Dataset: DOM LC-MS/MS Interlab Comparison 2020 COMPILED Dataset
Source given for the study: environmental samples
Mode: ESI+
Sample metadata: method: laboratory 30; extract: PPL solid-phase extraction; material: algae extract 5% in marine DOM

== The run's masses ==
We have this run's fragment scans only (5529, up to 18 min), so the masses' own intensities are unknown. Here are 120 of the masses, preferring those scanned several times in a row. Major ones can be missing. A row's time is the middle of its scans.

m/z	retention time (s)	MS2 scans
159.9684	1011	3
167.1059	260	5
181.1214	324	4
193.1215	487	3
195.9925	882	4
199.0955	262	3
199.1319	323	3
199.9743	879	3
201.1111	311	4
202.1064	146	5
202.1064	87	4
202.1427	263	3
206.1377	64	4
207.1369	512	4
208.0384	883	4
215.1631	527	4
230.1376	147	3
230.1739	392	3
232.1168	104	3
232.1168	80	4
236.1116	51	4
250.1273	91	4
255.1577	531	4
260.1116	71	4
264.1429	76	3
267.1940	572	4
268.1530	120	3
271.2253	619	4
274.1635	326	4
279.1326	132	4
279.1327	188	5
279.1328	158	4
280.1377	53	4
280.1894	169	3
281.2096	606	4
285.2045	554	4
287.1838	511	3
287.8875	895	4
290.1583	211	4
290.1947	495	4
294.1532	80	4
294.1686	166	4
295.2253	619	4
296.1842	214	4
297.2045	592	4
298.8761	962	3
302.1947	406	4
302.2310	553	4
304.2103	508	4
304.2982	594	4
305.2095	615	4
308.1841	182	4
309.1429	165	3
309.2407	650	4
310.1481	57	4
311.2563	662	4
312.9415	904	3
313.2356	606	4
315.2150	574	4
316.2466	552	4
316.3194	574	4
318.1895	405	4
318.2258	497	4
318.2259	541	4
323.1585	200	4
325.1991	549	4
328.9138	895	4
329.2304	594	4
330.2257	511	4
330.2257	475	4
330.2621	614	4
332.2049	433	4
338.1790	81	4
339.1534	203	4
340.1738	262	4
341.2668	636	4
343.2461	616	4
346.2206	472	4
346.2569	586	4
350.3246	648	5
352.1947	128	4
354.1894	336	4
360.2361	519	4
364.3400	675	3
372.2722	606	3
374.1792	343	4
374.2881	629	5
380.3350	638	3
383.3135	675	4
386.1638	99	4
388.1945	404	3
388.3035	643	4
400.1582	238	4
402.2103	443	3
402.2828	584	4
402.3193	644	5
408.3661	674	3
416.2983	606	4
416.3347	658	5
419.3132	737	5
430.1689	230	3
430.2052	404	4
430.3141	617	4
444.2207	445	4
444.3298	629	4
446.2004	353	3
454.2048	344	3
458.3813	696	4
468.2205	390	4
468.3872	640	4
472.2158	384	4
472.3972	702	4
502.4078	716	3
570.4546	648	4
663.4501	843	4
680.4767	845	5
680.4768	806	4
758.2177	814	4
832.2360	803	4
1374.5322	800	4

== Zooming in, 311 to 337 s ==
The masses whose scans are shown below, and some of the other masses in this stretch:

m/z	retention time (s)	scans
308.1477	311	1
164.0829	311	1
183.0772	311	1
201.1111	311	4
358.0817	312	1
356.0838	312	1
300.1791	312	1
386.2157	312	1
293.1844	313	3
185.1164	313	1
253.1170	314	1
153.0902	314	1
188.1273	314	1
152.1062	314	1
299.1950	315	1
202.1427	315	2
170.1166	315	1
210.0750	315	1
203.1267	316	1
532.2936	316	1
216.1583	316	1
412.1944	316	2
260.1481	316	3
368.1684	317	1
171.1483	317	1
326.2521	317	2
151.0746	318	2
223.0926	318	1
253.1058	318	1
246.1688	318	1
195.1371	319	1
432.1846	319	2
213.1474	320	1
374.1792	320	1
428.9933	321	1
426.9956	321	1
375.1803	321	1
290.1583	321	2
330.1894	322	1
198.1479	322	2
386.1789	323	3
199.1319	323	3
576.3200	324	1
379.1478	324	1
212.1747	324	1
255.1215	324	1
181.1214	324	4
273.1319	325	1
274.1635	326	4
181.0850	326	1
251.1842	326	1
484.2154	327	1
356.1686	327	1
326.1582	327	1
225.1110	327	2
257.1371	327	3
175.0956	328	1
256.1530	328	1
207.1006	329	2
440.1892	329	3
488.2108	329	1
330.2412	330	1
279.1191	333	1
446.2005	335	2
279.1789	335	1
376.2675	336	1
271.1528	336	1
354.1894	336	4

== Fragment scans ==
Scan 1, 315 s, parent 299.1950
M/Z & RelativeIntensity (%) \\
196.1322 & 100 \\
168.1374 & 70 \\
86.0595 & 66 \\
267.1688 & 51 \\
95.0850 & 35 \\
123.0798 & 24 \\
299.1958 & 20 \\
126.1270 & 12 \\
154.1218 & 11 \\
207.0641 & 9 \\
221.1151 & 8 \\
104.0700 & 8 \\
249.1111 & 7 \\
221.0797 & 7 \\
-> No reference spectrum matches. Tentative formulas, best first: C15H27N2O4+ 0.47. Losses from the precursor: CH4O to 267.1688. Low-mass fragments fit 168.1374 C10H18NO+, 154.1218 C9H16NO+, 126.1270 C8H16N+, 123.0798 C8H11O+, 104.0700 C4H10NO2+, 95.0850 C7H11+, 86.0595 C4H8NO+.

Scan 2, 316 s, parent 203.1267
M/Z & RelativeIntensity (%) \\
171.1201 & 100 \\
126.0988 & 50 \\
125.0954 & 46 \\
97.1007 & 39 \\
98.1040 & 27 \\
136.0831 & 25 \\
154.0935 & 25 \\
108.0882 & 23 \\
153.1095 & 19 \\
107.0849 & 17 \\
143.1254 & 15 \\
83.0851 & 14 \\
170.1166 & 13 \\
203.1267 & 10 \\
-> Composition C10H19O4+; not identified further. Some main peaks are unassigned, so the spectrum may be mixed.

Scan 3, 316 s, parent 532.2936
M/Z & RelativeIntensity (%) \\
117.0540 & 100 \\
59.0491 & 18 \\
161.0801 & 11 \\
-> [M+NH4]+ of C22H42O13, probably COC(=O)COCCOCCOCCOCCOCCOCCOCCOCCOCC(=O)OC. (p = 0.74). Likely class: Carboxylic acids and derivatives.
Peak assignments:
- 161.0801 C7H13O4+ from *CCOCCOCC(=O)OC
- 117.0540 C5H9O3+ from *CCOCC(=O)OC
- 59.0491 C3H7O+
Ranked candidates for C22H42O13 [M+NH4]+:
- 74% COC(=O)COCCOCCOCCOCCOCCOCCOCCOCCOCC(=O)OC
- 3% O=C(O)CCOCCOCCOCCOCCOCCOCCOCCOCCOCCC(=O)O
- 23% none of these

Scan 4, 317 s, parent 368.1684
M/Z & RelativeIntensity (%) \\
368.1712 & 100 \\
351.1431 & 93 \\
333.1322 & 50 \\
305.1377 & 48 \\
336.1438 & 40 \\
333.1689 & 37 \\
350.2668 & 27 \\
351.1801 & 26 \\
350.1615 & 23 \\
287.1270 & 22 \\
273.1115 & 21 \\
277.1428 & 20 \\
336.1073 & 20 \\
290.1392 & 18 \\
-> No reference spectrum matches. Formula: undetermined. Losses from the precursor: H2O + NH3 to 333.1322.

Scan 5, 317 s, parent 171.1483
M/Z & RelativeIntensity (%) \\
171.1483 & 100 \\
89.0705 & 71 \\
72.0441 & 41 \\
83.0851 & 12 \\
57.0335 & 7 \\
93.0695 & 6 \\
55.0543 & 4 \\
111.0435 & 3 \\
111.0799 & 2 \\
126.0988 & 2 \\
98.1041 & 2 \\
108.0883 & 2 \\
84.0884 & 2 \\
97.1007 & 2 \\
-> [M+H]+ of C9H18N2O; a weak lead is 3-Cyclohexyl-1,1-dimethylurea, CN(C)C(=O)NC1CCCCC1 or something close to it. (p = 0.56).
Peak assignments:
- 171.1483 C9H19N2O+ precursor
- 93.0695 C7H9+
- 89.0705 C3H9N2O+ (C6H10 lost)
- 83.0851 C6H11+ (C3H8N2O lost)
- 72.0441 C3H6NO+ (C6H13N lost)
- 57.0335 C3H5O+
- 55.0543 C4H7+
Ranked candidates for C9H18N2O [M+H]+:
- 32% 3-Cyclohexyl-1,1-dimethylurea, CN(C)C(=O)NC1CCCCC1
- 68% none of these

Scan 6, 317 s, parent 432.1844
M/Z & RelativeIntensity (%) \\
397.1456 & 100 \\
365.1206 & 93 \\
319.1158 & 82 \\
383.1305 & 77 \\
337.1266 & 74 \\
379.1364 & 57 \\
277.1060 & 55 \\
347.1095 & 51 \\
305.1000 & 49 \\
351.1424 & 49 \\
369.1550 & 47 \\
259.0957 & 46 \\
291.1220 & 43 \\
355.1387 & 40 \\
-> Composition C19H30NO10+; not identified further. (p = 0.96).
Peak assignments:
- 383.1305 C18H23O9+
- 379.1364 C19H23O8+ (2 H2O + NH3 lost)
- 365.1206 C18H21O8+
- 351.1424 C18H23O7+
- 337.1266 C17H21O7+
- 319.1158 C17H19O6+
- 305.1000 C16H17O6+
- 291.1220 C16H19O5+

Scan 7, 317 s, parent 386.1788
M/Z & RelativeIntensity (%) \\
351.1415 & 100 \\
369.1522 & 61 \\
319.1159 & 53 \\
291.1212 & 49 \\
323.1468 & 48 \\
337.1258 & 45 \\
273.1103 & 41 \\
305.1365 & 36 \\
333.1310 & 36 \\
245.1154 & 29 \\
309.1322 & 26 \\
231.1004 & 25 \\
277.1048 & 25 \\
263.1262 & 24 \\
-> Composition C18H28NO8+; not identified further. (p = 1.00).
Peak assignments:
- 369.1522 C18H25O8+ (NH3 lost)
- 351.1415 C18H23O7+ (H2O + NH3 lost)
- 337.1258 C17H21O7+
- 333.1310 C18H21O6+ (2 H2O + NH3 lost)
- 323.1468 C17H23O6+ (CH5NO2 lost)
- 319.1159 C17H19O6+
- 309.1322 C16H21O6+ (C2H7NO2 lost)
- 305.1365 C17H21O5+
- 291.1212 C16H19O5+
- 277.1048 C15H17O5+
- 273.1103 C16H17O4+
- 263.1262 C15H19O4+
- 245.1154 C15H17O3+

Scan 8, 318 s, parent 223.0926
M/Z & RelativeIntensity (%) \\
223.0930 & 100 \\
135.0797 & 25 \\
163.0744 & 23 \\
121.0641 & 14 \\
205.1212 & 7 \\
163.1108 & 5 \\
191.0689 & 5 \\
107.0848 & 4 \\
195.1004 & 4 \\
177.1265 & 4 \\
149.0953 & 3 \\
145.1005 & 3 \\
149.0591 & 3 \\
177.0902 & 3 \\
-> Likely formula C10H16O4 ([M+Na]+, ion C10H16NaO4+). (p = 0.87).
Peak assignments:
- 223.0930 C10H16NaO4+ precursor
- 163.0744 C10H11O2+
- 149.0953 C10H13O+
- 149.0591 C9H9O2+
- 135.0797 C9H11O+
- 121.0641 C8H9O+
- 107.0848 C8H11+
Ranked candidates for C10H16O4 [M+Na]+:
- 10% Camphoric acid, CC1(C(=O)O)CCC(C(=O)O)C1(C)C
- 90% none of these

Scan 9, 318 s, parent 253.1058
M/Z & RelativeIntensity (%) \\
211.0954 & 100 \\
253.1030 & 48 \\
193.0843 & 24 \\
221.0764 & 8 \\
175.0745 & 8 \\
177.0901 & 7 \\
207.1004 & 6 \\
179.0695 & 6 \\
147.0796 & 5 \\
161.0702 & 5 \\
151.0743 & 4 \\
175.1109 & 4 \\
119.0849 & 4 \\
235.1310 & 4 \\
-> Composition C13H17O5+; not identified further. (p = 1.00).
Peak assignments:
- 253.1030 C13H17O5+ precursor
- 211.0954 C11H15O4+ (C2H2O lost)
- 207.1004 C12H15O3+ (CH2O2 lost)
- 193.0843 C11H13O3+ (C2H4O2 lost)
- 179.0695 C10H11O3+ (C3H6O2 lost)
- 177.0901 C11H13O2+ (C2H4O3 lost)
- 175.1109 C12H15O+ (CH2O4 lost)
- 175.0745 C11H11O2+ (C2H6O3 lost)
- 151.0743 C9H11O2+
- 147.0796 C10H11O+

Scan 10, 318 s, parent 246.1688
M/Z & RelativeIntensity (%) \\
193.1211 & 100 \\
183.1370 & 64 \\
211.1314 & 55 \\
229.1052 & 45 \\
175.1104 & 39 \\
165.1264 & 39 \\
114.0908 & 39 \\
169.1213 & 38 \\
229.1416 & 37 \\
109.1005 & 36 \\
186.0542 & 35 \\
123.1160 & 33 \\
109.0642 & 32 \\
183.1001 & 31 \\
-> Composition C12H24NO4+; not identified further. (p = 1.00).
Peak assignments:
- 229.1416 C12H21O4+ (NH3 lost)
- 211.1314 C12H19O3+ (H2O + NH3 lost)
- 193.1211 C12H17O2+ (2 H2O + NH3 lost)
- 183.1370 C11H19O2+ (CH5NO2 lost)
- 183.1001 C10H15O3+
- 175.1104 C12H15O+
- 169.1213 C10H17O2+ (C2H7NO2 lost)
- 165.1264 C11H17O+
- 123.1160 C9H15+
- 109.1005 C8H13+
- 109.0642 C7H9O+

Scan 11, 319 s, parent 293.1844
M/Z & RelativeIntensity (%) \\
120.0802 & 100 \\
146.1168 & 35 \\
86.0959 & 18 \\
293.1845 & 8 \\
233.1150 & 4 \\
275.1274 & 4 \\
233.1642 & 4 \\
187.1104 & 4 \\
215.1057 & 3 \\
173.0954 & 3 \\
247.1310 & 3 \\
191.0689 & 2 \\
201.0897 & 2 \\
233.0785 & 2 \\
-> [M+H]+ of C16H24N2O3; a weak lead is COC(=O)C(CC(C)C)NC(=O)C(N)Cc1ccccc1 or something close to it. (p = 0.51). Likely class: Carboxylic acids and derivatives.
Peak assignments:
- 293.1845 C16H25N2O3+ precursor
- 233.1150 C14H17O3+ (C2H8N2 lost)
- 146.1168 C7H16NO2+
- 120.0802 C8H10N+
- 86.0959 C5H12N+
Ranked candidates for C16H24N2O3 [M+H]+:
- 30% COC(=O)C(CC(C)C)NC(=O)C(N)Cc1ccccc1
- 70% none of these

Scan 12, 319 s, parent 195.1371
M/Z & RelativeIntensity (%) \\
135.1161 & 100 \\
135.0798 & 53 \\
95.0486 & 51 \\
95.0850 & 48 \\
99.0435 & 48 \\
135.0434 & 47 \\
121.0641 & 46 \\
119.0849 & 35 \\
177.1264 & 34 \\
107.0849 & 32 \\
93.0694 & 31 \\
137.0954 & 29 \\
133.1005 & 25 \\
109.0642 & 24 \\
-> Composition C12H19O2+; not identified further. (p = 1.00).
Peak assignments:
- 177.1264 C12H17O+ (H2O lost)
- 137.0954 C9H13O+ (C3H6O lost)
- 135.1161 C10H15+ (C2H4O2 lost)
- 135.0798 C9H11O+ (C3H8O lost)
- 133.1005 C10H13+ (C2H6O2 lost)
- 121.0641 C8H9O+ (C4H10O lost)
- 119.0849 C9H11+ (C3H8O2 lost)
- 109.0642 C7H9O+ (C5H10O lost)
- 107.0849 C8H11+ (C4H8O2 lost)
- 99.0435 C5H7O2+ (C7H12 lost)
- 95.0850 C7H11+
- 95.0486 C6H7O+
- 93.0694 C7H9+

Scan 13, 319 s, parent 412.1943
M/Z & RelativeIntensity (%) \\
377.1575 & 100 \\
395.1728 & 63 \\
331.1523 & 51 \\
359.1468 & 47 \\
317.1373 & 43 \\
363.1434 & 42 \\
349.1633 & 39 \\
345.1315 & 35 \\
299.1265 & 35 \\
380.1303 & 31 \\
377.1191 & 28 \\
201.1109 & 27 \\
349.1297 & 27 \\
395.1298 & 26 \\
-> Likely formula C20H26O8 ([M+NH4]+, ion C20H30NO8+). (p = 0.97).
Peak assignments:
- 377.1575 C20H25O7+ (H2O + NH3 lost)
- 359.1468 C20H23O6+ (2 H2O + NH3 lost)
- 349.1633 C19H25O6+ (CH5NO2 lost)
- 345.1315 C19H21O6+
- 331.1523 C19H23O5+
- 317.1373 C18H21O5+
- 299.1265 C18H19O4+
- 201.1109 C10H17O4+

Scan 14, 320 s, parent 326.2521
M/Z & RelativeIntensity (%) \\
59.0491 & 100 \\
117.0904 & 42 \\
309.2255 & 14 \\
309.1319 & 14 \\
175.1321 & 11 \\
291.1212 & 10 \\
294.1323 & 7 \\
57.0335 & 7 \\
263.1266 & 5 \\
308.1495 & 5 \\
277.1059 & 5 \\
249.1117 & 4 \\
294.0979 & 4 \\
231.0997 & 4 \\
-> [M+NH4]+ of C15H32O6; probably PPG (5), CC(O)COC(C)COC(C)COC(C)COC(C)CO or a near isomer. (p = 0.86). Likely class: Organooxygen compounds.
Peak assignments:
- 309.2255 C15H33O6+ (NH3 lost)
- 175.1321 C9H19O3+
- 117.0904 C6H13O2+
- 59.0491 C3H7O+
- 57.0335 C3H5O+
Ranked candidates for C15H32O6 [M+NH4]+:
- 41% PPG (5), CC(O)COC(C)COC(C)COC(C)COC(C)CO
- 7% OCCCOCCCOCCCOCCCOCCCO
- 5% CC(O)COC(C)COCC(C)OCC(C)OCC(C)O
- 4% CC(O)COCC(C)OC(C)COCC(C)OC(C)CO
- 43% none of these

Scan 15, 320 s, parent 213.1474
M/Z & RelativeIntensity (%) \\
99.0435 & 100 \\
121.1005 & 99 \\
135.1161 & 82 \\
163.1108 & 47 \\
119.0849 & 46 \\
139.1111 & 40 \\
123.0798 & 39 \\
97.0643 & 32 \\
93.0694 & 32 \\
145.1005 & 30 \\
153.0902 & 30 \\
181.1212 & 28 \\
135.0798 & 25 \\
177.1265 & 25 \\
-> Likely formula C12H20O3 ([M+H]+, ion C12H21O3+). (p = 0.85).
Peak assignments:
- 181.1212 C11H17O2+ (CH4O lost)
- 177.1265 C12H17O+ (2 H2O lost)
- 163.1108 C11H15O+
- 153.0902 C9H13O2+ (C3H8O lost)
- 145.1005 C11H13+
- 139.1111 C9H15O+ (C3H6O2 lost)
- 135.1161 C10H15+ (C2H6O3 lost)
- 135.0798 C9H11O+
- 123.0798 C8H11O+ (C4H10O2 lost)
- 121.1005 C9H13+ (C3H8O3 lost)
- 119.0849 C9H11+
- 99.0435 C5H7O2+
- 97.0643 C6H9O+
- 93.0694 C7H9+

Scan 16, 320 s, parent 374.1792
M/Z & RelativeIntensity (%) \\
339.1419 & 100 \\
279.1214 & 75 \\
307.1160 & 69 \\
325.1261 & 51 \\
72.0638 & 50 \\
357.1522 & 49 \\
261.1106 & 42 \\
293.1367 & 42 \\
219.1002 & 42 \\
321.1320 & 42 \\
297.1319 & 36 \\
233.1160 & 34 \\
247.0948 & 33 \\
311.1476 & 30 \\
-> Likely formula C17H24O8 ([M+NH4]+, ion C17H28NO8+). (p = 0.96).
Peak assignments:
- 357.1522 C17H25O8+ (NH3 lost)
- 339.1419 C17H23O7+ (H2O + NH3 lost)
- 325.1261 C16H21O7+
- 321.1320 C17H21O6+ (2 H2O + NH3 lost)
- 311.1476 C16H23O6+ (CH5NO2 lost)
- 307.1160 C16H19O6+
- 297.1319 C15H21O6+ (C2H7NO2 lost)
- 293.1367 C16H21O5+
- 279.1214 C15H19O5+
- 261.1106 C15H17O4+
- 247.0948 C14H15O4+
- 233.1160 C14H17O3+

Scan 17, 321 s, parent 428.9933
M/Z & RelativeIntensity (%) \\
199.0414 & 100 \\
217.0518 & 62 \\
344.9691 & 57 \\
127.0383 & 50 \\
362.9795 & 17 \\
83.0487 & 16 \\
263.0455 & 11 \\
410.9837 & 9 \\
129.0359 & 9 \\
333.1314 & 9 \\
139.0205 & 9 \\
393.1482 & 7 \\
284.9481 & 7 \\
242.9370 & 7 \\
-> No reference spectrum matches. Formula: undetermined. Low-mass fragments fit 127.0383 C6H7O3+, 83.0487 C5H7O+.

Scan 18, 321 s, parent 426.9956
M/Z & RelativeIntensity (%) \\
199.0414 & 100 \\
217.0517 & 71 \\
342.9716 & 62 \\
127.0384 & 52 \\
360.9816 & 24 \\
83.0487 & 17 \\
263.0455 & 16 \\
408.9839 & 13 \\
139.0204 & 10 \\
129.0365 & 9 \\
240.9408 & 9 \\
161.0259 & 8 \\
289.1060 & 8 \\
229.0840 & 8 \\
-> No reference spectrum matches. Formula: undetermined. Losses from the precursor: H2O to 408.9839. Low-mass fragments fit 127.0384 C6H7O3+, 83.0487 C5H7O+.

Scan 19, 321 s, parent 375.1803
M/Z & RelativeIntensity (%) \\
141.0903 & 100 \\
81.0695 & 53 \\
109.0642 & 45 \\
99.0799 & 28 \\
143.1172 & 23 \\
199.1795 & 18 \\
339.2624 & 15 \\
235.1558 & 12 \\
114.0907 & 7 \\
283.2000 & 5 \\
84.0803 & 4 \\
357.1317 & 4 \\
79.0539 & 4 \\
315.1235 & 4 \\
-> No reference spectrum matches. Tentative formulas, best first: C22H23N4O2+ 0.53; C20H28N2O3P+ 0.11. The first would be C22H22N4O2 as [M+H]+. If C22H23N4O2+: fragment formulas: 143.1172 C7H15N2O+, 141.0903 C8H13O2+, 114.0907 C6H12NO+, 109.0642 C7H9O+, 99.0799 C6H11O+, 84.0803 C5H10N+, 81.0695 C6H9+.

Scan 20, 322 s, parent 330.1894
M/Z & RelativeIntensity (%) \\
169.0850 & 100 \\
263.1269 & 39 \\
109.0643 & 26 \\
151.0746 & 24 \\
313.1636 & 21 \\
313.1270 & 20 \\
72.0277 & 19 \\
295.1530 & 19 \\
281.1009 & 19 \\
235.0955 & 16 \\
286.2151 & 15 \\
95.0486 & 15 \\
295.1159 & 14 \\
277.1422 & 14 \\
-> Likely formula C16H24O6 ([M+NH4]+, ion C16H28NO6+). (p = 0.95).
Peak assignments:
- 313.1636 C16H25O6+ (NH3 lost)
- 295.1530 C16H23O5+ (H2O + NH3 lost)
- 277.1422 C16H21O4+ (2 H2O + NH3 lost)
- 263.1269 C15H19O4+
- 235.0955 C13H15O4+
- 169.0850 C9H13O3+
- 151.0746 C9H11O2+
- 109.0643 C7H9O+
- 95.0486 C6H7O+
Ranked candidates for C16H24O6 [M+NH4]+:
- 18% COC1=C(OC)C(O)C(CC=C(C)CCC(=O)O)C(C)C1=O
- 82% none of these

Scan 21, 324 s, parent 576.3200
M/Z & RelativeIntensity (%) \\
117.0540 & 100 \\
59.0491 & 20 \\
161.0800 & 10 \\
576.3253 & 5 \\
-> [M+NH4]+ of C24H46O14; best candidate, uncertain: COC(=O)COCCOCCOCCOCCOCCOCCOCCOCCOCCOCC(=O)OC. (p = 0.55). Likely class: Carboxylic acids and derivatives.
Peak assignments:
- 576.3253 C24H50NO14+ precursor
- 161.0800 C7H13O4+
- 117.0540 C5H9O3+
- 59.0491 C3H7O+
Ranked candidates for C24H46O14 [M+NH4]+:
- 55% COC(=O)COCCOCCOCCOCCOCCOCCOCCOCCOCCOCC(=O)OC
- 8% O=C(O)CCOCCOCCOCCOCCOCCOCCOCCOCCOCCOCCC(=O)O
- 37% none of these

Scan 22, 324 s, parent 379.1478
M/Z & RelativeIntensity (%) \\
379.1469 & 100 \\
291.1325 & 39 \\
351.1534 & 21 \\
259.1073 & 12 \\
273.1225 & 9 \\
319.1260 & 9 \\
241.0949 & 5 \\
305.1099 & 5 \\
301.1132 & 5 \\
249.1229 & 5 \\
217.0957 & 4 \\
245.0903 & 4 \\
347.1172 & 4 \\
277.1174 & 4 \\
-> Ion formula probably C18H23N2O7+. (p = 0.89).
Peak assignments:
- 379.1469 C18H23N2O7+ precursor
- 351.1534 C17H23N2O6+ (CO lost)
- 301.1132 C13H19NO7+•
- 291.1325 C15H19N2O4+ (C3H4O3 lost)
- 277.1174 C14H17N2O4+
- 273.1225 C15H17N2O3+
- 249.1229 C13H17N2O3+
- 245.0903 C13H13N2O3+
- 241.0949 C14H13N2O2+
- 217.0957 C12H13N2O2+

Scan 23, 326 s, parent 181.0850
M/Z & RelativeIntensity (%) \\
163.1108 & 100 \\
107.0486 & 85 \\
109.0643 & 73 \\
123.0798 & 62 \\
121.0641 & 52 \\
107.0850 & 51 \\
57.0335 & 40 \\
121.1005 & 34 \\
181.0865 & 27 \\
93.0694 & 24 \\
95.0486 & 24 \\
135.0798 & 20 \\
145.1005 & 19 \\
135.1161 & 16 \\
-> Composition C10H13O3+; not identified further. (p = 1.00).
Peak assignments:
- 181.0865 C10H13O3+ precursor
- 135.0798 C9H11O+ (CH2O2 lost)
- 123.0798 C8H11O+ (C2H2O2 lost)
- 121.0641 C8H9O+ (C2H4O2 lost)
- 109.0643 C7H9O+ (C3H4O2 lost)
- 107.0850 C8H11+ (C2H2O3 lost)
- 107.0486 C7H7O+ (C3H6O2 lost)
- 95.0486 C6H7O+ (C4H6O2 lost)
- 93.0694 C7H9+ (C3H4O3 lost)
- 57.0335 C3H5O+

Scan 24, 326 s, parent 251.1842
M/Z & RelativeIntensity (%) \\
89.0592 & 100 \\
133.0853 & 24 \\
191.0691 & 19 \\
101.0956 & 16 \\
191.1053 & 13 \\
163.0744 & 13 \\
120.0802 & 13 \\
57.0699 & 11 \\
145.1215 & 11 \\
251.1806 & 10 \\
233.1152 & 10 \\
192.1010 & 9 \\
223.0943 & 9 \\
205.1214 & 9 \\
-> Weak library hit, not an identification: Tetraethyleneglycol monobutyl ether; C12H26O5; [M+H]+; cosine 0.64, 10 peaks. Tentative formulas, best first: C12H27O5+ 0.27. Low-mass fragments fit 145.1215 C8H17O2+, 133.0853 C6H13O3+, 120.0802 C8H10N+, 101.0956 C6H13O+, 89.0592 C4H9O2+, 57.0699 C4H9+. Often a marker: 133.0853 (polyethylene glycol unit), 89.0592 (polyethylene glycol unit); isomers are possible.

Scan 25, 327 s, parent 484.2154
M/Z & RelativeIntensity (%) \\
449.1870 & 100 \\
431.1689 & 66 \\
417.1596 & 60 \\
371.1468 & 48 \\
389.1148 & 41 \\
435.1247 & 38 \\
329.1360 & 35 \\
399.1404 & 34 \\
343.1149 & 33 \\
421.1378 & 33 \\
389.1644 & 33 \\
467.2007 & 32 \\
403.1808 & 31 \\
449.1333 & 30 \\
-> Ion formula probably C23H34NO10+.

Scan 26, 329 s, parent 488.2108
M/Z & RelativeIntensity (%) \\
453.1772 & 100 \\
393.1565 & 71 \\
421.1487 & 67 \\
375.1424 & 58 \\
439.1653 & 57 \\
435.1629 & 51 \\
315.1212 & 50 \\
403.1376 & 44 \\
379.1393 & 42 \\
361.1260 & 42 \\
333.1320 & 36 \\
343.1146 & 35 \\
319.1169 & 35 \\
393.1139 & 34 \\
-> Ion formula probably C22H34NO11+.

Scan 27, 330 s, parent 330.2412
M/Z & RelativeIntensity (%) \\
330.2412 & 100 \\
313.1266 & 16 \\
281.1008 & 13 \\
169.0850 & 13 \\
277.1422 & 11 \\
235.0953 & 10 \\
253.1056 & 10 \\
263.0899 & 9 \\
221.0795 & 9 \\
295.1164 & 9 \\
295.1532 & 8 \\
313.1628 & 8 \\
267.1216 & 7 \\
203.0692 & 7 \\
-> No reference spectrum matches. Formula: undetermined.

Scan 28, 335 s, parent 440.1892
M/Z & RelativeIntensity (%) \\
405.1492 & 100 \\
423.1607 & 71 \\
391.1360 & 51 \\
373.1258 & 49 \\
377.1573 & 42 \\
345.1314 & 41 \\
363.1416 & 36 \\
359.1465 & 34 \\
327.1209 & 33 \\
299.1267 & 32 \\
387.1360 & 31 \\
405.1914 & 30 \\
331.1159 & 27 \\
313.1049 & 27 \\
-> Composition C21H30NO9+; not identified further. (p = 0.99).
Peak assignments:
- 391.1360 C20H23O8+
- 377.1573 C20H25O7+ (CH5NO2 lost)
- 373.1258 C20H21O7+
- 363.1416 C19H23O7+ (C2H7NO2 lost)
- 359.1465 C20H23O6+
- 345.1314 C19H21O6+
- 331.1159 C18H19O6+
- 327.1209 C19H19O5+
- 313.1049 C18H17O5+
- 299.1267 C18H19O4+

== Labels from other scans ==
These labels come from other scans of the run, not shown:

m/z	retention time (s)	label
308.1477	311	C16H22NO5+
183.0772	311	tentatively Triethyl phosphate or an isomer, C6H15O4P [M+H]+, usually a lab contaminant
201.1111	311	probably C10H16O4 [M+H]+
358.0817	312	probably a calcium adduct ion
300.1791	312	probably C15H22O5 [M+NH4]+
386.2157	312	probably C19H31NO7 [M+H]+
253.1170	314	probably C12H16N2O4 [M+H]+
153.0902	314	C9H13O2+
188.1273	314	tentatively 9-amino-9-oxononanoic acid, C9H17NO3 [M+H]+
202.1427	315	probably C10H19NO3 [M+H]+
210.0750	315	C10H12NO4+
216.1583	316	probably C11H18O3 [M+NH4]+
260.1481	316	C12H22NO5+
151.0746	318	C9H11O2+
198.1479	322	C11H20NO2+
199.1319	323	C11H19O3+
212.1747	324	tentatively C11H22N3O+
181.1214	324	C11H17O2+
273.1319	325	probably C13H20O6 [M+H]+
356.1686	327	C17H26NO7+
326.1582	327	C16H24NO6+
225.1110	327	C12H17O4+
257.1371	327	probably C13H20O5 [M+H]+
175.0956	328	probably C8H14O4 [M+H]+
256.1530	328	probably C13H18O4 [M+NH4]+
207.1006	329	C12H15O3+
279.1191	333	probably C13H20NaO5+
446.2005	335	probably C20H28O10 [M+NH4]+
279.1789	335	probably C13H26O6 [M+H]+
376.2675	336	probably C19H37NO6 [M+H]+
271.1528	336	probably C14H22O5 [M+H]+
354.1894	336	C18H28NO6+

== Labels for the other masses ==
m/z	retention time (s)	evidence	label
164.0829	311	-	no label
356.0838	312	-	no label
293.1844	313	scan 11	tentatively COC(=O)C(CC(C)C)NC(=O)C(N)Cc1ccccc1 or an isomer, C16H24N2O3 [M+H]+
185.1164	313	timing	probably [M+H-NH3]+ of the molecule that gives 202.1427 (C10H19NO3)
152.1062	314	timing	probably [M+H-2H2O]+ of the molecule that gives 188.1273 (tentatively 9-amino-9-oxononanoic acid)
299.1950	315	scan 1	no label
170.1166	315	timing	probably [M+H-H2O]+ of the molecule that gives 188.1273 (tentatively 9-amino-9-oxononanoic acid)
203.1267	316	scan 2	probably C10H19O4+ (the spectrum may be mixed)
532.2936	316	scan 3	likely COC(=O)COCCOCCOCCOCCOCCOCCOCCOCCOCC(=O)OC, C22H42O13 [M+NH4]+, usually a lab contaminant
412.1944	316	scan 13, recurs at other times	probably C20H26O8 [M+NH4]+ (perhaps background, or a peak's tail)
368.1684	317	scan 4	no label
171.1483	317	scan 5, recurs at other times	tentatively 3-Cyclohexyl-1,1-dimethylurea or an isomer, C9H18N2O [M+H]+ (perhaps background, or a peak's tail)
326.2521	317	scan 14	likely PPG (5) or an isomer, C15H32O6 [M+NH4]+, usually a lab contaminant
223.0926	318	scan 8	probably C10H16O4 [M+Na]+
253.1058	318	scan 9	C13H17O5+
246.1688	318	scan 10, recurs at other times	C12H24NO4+ (perhaps background, or a peak's tail)
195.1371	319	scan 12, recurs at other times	C12H19O2+ (perhaps background, or a peak's tail)
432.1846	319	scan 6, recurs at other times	C19H30NO10+ (perhaps background, or a peak's tail)
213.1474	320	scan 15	probably C12H20O3 [M+H]+
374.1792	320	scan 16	probably C17H24O8 [M+NH4]+
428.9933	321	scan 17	no label
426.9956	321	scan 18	no label
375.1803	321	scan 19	no label
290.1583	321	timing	probably [M+NH4]+ of the molecule that gives 273.1319 (C13H20O6)
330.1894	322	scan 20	probably C16H24O6 [M+NH4]+
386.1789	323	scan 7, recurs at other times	C18H28NO8+ (perhaps background, or a peak's tail)
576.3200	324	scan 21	tentatively COC(=O)COCCOCCOCCOCCOCCOCCOCCOCCOCCOCC(=O)OC, C24H46O14 [M+NH4]+, usually a lab contaminant
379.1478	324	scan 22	tentatively C18H23N2O7+
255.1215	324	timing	probably [M+H-H2O]+ of the molecule that gives 273.1319 (C13H20O6)
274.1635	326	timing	probably [M+NH4]+ of the molecule that gives 257.1371 (C13H20O5)
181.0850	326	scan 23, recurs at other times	C10H13O3+ (perhaps background, or a peak's tail)
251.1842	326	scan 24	no label
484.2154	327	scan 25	tentatively C23H34NO10+
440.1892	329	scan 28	C21H30NO9+
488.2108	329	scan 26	tentatively C22H34NO11+
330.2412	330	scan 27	no label

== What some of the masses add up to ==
- At 314 s, 3 masses probably come from one molecule, tentatively 9-amino-9-oxononanoic acid (C9H17NO3): 188.1273 [M+H]+, 170.1166 [M+H-H2O]+ and 152.1062 [M+H-2H2O]+.
- At 315 s, 2 masses probably come from one molecule, C10H19NO3: 202.1427 [M+H]+ and 185.1164 [M+H-NH3]+.
- At 325 s, 3 masses probably come from one molecule, C13H20O6: 273.1319 [M+H]+, 290.1583 [M+NH4]+ and 255.1215 [M+H-H2O]+.
- At 327 s, 2 masses probably come from one molecule, C13H20O5: 257.1371 [M+H]+ and 274.1635 [M+NH4]+.